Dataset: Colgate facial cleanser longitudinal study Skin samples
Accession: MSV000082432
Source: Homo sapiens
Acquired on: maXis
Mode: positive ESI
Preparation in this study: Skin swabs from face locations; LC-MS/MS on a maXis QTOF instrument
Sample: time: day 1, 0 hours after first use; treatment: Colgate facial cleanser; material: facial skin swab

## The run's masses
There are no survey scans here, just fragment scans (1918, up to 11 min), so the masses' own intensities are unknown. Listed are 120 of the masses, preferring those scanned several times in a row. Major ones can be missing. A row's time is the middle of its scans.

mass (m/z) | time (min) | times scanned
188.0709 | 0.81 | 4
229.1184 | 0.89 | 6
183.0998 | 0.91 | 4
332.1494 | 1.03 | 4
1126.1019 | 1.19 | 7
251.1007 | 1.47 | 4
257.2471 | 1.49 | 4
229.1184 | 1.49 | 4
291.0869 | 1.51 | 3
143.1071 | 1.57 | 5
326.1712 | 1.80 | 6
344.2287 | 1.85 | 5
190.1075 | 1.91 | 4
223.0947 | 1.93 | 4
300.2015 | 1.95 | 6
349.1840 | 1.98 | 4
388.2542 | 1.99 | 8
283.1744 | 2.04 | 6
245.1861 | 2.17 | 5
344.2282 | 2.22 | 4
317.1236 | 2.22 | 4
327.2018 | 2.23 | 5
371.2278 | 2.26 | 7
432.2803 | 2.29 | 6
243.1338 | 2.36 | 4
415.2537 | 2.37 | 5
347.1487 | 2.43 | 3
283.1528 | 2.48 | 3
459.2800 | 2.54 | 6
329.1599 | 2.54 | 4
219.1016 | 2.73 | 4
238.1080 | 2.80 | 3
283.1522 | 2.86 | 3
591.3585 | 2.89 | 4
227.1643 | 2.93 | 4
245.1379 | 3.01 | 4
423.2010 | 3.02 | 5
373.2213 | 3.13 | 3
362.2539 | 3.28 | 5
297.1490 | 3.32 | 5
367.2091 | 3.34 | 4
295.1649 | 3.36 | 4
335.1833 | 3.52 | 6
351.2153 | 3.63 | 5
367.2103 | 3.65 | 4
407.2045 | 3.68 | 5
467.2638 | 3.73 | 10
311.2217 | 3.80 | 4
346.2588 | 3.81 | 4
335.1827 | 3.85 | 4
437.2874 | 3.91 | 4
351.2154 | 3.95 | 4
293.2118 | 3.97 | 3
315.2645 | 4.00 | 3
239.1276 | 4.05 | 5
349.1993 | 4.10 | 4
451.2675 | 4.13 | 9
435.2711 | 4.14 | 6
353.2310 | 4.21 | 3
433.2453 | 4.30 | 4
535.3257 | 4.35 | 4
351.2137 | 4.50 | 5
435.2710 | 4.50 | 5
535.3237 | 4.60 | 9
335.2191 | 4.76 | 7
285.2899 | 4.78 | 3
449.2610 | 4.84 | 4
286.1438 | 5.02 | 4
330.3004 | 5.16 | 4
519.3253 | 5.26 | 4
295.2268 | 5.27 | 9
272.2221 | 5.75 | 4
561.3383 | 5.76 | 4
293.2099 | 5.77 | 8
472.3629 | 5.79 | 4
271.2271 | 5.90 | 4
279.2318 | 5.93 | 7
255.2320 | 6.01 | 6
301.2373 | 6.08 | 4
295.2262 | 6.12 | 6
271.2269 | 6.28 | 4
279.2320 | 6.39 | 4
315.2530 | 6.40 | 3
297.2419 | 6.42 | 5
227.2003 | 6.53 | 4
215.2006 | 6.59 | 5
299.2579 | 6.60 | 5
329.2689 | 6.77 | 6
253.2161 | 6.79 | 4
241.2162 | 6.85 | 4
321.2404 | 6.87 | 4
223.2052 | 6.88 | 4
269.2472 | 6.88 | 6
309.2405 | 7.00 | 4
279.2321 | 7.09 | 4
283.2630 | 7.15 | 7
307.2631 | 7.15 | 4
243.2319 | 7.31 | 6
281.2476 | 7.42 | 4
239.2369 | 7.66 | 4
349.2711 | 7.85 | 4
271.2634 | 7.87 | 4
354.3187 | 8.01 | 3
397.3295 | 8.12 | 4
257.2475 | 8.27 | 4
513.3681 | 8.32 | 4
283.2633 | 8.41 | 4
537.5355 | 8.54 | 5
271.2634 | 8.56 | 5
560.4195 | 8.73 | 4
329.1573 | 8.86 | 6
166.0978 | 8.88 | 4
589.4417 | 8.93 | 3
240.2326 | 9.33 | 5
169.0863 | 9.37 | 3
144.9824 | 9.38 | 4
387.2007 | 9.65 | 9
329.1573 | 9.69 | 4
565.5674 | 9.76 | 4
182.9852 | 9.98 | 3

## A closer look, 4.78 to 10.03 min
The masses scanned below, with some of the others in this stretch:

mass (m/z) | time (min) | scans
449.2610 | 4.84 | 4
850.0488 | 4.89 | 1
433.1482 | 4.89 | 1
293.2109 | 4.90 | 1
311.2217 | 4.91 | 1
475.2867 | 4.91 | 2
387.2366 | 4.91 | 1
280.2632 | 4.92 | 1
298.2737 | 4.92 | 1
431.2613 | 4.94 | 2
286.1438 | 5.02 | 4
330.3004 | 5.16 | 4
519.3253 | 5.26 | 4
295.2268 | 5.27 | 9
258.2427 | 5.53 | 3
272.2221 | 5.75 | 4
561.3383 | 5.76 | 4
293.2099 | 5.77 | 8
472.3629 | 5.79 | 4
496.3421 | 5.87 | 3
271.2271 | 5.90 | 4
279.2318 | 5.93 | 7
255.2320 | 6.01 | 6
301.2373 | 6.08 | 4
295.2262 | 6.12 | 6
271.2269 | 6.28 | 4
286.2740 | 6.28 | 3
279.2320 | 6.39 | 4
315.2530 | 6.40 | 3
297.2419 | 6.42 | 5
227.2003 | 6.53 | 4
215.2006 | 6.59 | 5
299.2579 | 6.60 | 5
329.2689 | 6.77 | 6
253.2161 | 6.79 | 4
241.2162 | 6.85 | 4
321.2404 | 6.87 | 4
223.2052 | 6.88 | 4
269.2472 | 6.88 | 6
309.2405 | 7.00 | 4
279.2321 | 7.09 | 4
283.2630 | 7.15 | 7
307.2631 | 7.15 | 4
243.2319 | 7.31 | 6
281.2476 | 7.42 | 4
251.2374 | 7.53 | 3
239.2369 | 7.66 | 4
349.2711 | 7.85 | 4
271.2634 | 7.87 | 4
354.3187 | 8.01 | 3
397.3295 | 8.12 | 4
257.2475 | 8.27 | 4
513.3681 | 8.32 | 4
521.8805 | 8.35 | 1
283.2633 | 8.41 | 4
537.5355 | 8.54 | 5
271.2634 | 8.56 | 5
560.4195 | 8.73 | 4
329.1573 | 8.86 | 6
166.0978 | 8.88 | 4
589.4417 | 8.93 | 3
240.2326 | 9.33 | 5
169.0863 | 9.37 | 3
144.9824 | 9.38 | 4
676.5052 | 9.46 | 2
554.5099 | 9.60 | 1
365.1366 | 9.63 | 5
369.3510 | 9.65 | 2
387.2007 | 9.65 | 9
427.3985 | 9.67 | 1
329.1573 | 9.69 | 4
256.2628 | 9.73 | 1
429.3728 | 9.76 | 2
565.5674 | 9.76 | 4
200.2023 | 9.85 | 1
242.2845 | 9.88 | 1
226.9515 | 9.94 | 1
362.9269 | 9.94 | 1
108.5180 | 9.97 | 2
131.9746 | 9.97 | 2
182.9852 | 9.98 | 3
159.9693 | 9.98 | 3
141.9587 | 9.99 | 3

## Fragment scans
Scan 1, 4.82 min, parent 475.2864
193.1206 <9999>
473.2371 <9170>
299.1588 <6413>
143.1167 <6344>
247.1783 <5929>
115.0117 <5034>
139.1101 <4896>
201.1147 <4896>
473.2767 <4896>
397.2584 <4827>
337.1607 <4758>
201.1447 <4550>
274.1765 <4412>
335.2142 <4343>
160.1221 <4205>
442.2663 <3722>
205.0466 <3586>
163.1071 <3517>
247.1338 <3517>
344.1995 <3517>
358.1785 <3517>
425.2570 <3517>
Tentative composition C22H44NaO9+. Another ion of the same compound would help confirm this. Some main peaks are unassigned, so the spectrum may be mixed.

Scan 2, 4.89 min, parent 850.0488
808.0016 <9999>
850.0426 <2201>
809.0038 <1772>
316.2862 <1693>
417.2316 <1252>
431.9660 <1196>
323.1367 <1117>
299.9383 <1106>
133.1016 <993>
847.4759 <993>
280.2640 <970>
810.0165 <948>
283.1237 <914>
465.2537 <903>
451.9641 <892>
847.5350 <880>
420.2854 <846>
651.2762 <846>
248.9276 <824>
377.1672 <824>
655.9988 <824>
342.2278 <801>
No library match. Formula: undetermined. Mass differences fit C3H6 to 808.0016. Fragments with one fitting formula: 133.1016 C10H13+.

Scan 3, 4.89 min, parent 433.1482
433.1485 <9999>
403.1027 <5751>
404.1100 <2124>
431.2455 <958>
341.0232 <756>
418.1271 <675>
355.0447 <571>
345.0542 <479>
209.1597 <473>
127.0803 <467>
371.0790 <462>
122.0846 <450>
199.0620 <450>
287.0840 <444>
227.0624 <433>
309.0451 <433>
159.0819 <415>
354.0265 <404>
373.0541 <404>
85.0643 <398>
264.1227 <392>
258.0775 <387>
C22H25O9+; most likely C22H24O9 as [M+H]+. No structure assigned. This scan alone may not settle the call. Estimated probability 0.84.
Peak formulas, by exact mass: 85.0643: C5H9O+; 403.1027: C20H19O9+ loss of C2H6; 433.1485: C22H25O9+ (precursor)

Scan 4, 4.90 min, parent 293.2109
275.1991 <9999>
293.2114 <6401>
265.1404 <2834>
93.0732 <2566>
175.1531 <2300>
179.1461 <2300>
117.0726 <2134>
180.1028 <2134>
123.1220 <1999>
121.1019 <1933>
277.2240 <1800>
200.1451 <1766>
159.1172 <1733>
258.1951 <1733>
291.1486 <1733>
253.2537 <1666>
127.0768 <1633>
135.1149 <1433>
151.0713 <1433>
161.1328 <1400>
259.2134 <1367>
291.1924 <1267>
C18H29O3+; most likely C18H28O3 as [M+H]+. No structure assigned.

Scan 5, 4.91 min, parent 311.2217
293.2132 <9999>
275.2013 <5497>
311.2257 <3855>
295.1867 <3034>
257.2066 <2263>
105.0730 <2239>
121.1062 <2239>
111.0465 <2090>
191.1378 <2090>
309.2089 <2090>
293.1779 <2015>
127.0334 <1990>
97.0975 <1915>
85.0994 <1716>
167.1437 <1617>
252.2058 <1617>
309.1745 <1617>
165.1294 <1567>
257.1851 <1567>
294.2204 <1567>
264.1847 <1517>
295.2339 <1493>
C18H31O4+; most likely C18H30O4 as [M+H]+. No structure assigned. Some main peaks are unassigned, so the spectrum may be mixed.

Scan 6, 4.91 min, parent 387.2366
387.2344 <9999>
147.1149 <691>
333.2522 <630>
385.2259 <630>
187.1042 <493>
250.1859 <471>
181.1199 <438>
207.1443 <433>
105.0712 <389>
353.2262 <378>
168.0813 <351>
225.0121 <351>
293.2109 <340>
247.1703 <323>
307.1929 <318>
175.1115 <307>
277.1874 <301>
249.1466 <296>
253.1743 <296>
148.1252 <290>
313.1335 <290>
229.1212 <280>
Tentative composition C18H36NaO7+. Another ion of the same compound would help confirm this.

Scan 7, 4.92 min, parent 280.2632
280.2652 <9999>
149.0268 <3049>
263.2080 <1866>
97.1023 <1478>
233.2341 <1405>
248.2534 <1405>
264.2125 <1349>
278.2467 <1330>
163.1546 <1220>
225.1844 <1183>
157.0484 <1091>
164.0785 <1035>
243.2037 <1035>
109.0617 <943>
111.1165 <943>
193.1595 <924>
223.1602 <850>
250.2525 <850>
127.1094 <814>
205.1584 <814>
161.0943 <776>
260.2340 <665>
Tentative composition C18H34NO+.

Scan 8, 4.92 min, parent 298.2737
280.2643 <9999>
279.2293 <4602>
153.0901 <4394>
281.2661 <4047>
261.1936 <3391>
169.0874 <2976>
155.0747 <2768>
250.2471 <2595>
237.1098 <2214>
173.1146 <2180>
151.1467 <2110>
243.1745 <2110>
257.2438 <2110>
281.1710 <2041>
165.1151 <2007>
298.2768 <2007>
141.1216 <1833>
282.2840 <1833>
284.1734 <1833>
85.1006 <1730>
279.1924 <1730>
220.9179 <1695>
Composition C18H36NO2+; not identified further. Some main peaks are unassigned, so the spectrum may be mixed.

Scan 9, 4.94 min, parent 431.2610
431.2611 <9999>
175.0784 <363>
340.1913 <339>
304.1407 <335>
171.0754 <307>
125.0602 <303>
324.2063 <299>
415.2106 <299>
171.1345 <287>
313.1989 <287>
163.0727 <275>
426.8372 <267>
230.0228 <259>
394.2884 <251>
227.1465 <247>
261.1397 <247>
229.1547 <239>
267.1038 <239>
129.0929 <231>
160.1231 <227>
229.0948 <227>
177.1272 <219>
Composition C20H40NaO8+; not identified further. Another ion of the same compound would help confirm this.

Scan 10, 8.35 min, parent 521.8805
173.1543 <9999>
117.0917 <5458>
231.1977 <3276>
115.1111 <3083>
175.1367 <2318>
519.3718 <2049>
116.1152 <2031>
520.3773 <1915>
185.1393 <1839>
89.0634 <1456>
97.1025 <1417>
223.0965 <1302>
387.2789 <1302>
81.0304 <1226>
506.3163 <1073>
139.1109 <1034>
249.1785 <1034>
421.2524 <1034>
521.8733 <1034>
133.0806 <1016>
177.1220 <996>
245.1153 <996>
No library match. Formula: undetermined. Fragments with one fitting formula: 173.1543 C10H21O2+, 117.0917 C6H13O2+.

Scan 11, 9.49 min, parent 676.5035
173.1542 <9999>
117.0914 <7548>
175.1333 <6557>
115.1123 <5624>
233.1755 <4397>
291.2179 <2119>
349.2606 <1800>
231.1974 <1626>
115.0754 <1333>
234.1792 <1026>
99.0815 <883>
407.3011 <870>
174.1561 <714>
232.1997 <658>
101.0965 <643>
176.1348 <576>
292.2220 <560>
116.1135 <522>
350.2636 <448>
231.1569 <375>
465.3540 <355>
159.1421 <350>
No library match. Formula: undetermined. Fragments with one fitting formula: 173.1542 C10H21O2+, 115.1123 C7H15O+, 99.0815 C6H11O+.

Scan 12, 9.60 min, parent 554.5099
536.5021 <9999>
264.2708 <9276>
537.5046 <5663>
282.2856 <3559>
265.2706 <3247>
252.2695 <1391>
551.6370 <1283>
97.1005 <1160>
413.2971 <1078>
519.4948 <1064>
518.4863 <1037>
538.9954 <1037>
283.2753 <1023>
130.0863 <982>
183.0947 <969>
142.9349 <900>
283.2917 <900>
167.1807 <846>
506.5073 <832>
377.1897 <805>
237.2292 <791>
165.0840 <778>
Probably Cer 34:1;O3, C34H67NO4, as [M+H]+.

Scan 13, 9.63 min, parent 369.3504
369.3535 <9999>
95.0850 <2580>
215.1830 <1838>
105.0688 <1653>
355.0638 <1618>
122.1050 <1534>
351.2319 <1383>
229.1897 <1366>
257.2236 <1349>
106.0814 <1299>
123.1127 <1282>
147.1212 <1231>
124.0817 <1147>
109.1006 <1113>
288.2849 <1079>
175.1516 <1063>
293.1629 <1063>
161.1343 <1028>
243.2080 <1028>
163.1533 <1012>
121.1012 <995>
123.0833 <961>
Tentative composition C27H45+.

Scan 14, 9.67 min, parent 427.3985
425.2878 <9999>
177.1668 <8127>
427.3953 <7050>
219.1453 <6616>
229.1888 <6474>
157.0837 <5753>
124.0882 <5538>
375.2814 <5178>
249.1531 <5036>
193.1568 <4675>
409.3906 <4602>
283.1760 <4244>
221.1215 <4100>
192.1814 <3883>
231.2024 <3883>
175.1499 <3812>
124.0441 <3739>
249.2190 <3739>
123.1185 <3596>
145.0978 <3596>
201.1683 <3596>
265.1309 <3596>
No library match. Formula: undetermined. Mass differences fit H2O to 409.3906.

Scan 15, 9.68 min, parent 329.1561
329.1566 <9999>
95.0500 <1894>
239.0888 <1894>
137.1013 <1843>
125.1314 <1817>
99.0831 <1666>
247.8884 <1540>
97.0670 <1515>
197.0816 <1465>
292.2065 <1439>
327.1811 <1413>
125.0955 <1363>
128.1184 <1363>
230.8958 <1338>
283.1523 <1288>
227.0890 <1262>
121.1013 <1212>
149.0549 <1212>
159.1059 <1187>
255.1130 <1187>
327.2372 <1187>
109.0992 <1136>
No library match. Formula: undetermined. Mass differences fit CH2O2 to 283.1523. Fragments with one fitting formula: 125.1314 C9H17+, 121.1013 C9H13+, 95.0500 C6H7O+.

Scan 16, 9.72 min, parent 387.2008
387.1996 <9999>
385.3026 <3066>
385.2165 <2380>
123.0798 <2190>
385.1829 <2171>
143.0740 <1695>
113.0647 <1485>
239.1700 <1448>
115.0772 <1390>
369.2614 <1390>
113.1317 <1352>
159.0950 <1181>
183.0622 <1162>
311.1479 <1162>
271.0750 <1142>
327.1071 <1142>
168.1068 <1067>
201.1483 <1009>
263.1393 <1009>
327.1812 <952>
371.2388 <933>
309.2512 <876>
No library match. Formula: undetermined. Mass differences fit C2H4O2 to 327.1812. Fragments with one fitting formula: 113.1317 C8H17+.

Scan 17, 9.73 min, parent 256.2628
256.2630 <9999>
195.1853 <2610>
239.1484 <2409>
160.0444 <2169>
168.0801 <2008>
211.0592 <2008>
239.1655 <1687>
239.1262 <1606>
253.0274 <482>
Tentative composition C16H34NO+. Some main peaks are unassigned, so the spectrum may be mixed.

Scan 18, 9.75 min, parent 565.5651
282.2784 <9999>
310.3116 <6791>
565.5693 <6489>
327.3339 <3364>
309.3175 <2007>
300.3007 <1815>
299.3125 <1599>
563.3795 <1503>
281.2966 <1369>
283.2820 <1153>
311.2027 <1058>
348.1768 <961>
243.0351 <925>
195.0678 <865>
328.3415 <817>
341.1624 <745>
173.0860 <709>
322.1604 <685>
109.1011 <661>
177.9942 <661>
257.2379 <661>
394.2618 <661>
Tentative composition C36H73N2O2+. Estimated probability 0.57.
Candidates for C36H72N2O2 [M+H]+, with the chance of each: N-[2-(hexadecanoylamino)ethyl]octadecanamide, CCCCCCCCCCCCCCCCCC(=O)NCCNC(=O)CCCCCCCCCCCCCCC (0.29); N-[4-(hexadecanoylamino)butyl]hexadecanamide, CCCCCCCCCCCCCCCC(=O)NCCCCNC(=O)CCCCCCCCCCCCCCC (0.11); not listed (0.60)
Peak formulas, by exact mass: 109.1011: C8H13+; 281.2966: C18H37N2+; 282.2784: C18H36NO+; 310.3116: C20H40NO+; 327.3339: C20H43N2O+; 565.5693: C36H73N2O2+ (precursor)

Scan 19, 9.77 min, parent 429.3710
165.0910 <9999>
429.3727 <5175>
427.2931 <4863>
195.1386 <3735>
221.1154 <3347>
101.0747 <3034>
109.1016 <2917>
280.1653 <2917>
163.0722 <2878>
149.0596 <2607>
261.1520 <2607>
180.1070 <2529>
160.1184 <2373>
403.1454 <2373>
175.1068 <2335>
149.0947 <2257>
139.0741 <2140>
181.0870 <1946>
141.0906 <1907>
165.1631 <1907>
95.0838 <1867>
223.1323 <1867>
Tentative composition C29H49O2+. Some main peaks are unassigned, so the spectrum may be mixed.

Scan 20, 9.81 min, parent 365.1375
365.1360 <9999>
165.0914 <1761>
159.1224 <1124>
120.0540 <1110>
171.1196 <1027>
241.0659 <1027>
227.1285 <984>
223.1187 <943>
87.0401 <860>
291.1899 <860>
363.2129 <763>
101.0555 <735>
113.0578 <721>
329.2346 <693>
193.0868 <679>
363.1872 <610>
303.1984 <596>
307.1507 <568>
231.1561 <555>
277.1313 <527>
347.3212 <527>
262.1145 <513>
Tentative composition C20H22NaO5+. Another ion of the same compound would help confirm this.

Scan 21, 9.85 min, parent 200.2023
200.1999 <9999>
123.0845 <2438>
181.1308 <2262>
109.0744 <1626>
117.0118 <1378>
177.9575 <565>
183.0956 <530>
Tentative composition C12H26NO+. This scan alone may not settle the call.

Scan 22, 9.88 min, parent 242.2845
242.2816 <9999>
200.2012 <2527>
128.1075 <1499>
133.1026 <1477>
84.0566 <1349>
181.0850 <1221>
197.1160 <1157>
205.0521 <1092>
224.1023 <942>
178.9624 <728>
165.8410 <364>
Composition C16H36N+; not identified further. This scan alone may not settle the call.

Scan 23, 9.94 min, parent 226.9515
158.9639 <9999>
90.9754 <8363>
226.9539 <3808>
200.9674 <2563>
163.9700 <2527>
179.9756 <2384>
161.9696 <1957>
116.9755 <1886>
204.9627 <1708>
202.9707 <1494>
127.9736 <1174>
Reads as salt cluster ion. Estimated probability 0.80.

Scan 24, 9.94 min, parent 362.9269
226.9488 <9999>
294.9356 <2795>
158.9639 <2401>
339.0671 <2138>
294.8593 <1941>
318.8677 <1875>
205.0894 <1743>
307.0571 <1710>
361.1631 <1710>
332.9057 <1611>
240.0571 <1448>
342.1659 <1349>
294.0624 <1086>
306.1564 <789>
Reads as salt cluster ion. This scan alone may not settle the call. Estimated probability 0.77.

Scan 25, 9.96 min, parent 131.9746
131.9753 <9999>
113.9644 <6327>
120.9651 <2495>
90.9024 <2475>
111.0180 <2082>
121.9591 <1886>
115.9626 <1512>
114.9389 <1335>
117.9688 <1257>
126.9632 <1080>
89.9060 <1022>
Reads as iron adduct ion (FeC2H6NO2+). This scan alone may not settle the call. Estimated probability 0.93.

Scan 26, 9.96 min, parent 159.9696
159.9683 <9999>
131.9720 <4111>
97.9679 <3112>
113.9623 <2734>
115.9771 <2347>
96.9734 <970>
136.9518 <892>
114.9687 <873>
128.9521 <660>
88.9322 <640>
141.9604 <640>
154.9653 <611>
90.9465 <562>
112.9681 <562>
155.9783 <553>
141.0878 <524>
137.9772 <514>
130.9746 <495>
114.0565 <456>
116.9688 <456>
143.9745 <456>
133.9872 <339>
Reads as inorganic or metal-containing ion. Estimated probability 0.80.

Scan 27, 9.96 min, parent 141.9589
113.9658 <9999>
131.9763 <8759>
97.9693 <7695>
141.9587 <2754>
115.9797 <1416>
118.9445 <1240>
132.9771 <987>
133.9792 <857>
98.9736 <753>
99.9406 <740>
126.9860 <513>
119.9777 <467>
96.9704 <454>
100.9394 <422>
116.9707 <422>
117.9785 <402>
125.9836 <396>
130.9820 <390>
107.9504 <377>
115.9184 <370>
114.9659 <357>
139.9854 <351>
Reads as inorganic or metal-containing ion. Estimated probability 0.80.

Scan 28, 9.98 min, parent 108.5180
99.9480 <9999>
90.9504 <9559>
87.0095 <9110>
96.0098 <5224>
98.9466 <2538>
Reads as inorganic or metal-containing ion. This scan alone may not settle the call. Estimated probability 0.76.

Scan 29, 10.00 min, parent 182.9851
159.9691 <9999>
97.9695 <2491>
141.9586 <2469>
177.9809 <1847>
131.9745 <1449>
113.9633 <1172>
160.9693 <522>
Reads as inorganic or metal-containing ion. Estimated probability 0.80.

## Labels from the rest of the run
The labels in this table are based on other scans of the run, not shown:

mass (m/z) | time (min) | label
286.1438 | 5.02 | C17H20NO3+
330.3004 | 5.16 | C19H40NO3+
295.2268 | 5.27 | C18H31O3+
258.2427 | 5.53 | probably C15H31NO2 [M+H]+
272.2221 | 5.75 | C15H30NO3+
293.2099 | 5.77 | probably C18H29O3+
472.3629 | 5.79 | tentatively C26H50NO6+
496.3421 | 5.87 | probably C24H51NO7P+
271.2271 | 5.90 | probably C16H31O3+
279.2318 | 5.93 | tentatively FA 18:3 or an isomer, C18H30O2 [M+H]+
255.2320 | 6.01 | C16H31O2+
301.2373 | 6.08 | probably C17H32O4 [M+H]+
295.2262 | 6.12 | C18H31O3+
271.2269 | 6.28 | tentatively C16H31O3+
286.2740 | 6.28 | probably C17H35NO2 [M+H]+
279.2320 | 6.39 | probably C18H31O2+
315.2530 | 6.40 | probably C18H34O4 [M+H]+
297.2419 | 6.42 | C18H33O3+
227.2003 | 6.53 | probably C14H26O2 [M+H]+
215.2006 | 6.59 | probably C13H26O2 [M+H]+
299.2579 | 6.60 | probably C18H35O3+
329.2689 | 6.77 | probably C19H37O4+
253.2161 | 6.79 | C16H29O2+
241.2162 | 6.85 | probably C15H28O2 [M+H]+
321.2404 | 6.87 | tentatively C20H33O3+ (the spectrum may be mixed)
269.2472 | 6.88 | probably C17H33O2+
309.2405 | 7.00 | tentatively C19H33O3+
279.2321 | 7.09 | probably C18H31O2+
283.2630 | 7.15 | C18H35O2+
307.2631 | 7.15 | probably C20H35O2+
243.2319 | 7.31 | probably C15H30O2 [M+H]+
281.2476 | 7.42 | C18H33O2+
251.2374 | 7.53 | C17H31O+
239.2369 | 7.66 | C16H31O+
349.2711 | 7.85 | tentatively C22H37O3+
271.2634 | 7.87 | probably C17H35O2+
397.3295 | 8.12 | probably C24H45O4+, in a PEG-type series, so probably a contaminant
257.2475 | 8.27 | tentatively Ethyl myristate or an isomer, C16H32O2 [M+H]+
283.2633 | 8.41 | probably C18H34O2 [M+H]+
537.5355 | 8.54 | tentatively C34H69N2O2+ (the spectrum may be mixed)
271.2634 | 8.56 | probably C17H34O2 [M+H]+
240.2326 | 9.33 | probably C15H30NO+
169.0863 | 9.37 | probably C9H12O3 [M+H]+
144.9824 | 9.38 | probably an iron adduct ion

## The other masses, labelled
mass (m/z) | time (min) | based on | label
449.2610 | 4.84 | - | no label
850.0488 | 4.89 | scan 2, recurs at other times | no label (perhaps background, or a peak's tail)
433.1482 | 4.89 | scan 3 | probably C22H24O9 [M+H]+
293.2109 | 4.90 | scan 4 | probably C18H28O3 [M+H]+
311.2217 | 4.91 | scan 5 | probably C18H30O4 [M+H]+ (the spectrum may be mixed)
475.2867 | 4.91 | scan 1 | tentatively C22H44NaO9+ (the spectrum may be mixed)
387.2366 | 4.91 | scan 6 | tentatively C18H36NaO7+
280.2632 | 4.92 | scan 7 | tentatively C18H34NO+
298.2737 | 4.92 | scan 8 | probably C18H36NO2+ (the spectrum may be mixed)
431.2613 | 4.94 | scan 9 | probably C20H40NaO8+
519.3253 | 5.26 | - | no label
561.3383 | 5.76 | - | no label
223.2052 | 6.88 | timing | probably [M+H-H2O]+ of the molecule that gives 241.2162 (C15H28O2)
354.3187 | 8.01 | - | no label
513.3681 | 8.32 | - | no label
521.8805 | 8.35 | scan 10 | no label
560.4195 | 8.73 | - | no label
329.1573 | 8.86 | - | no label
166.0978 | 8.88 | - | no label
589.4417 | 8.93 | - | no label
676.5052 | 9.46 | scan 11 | no label
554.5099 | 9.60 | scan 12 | likely Cer 34:1;O3, C34H67NO4 [M+H]+
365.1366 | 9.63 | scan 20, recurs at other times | tentatively C20H22NaO5+ (perhaps background, or a peak's tail)
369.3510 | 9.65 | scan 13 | tentatively C27H45+
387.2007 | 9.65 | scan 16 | no label
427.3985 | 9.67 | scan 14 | no label
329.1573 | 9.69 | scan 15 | no label
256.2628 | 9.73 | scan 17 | tentatively C16H34NO+ (the spectrum may be mixed)
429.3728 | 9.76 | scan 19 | tentatively C29H49O2+ (the spectrum may be mixed)
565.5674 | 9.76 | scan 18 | tentatively C36H73N2O2+
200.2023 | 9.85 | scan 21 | tentatively C12H26NO+
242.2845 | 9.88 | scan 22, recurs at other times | probably C16H36N+ (perhaps background, or a peak's tail)
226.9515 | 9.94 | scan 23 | probably a salt cluster ion
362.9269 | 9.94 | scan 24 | probably a salt cluster ion
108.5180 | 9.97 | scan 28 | probably an inorganic or metal-containing ion
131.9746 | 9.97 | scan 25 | probably an iron adduct ion
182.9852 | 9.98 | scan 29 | probably an inorganic or metal-containing ion
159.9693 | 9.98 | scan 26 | probably an inorganic or metal-containing ion
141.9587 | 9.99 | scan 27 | probably an inorganic or metal-containing ion

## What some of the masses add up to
- At 6.85 min, 2 masses probably come from one molecule, C15H28O2: 241.2162 [M+H]+ and 223.2052 [M+H-H2O]+.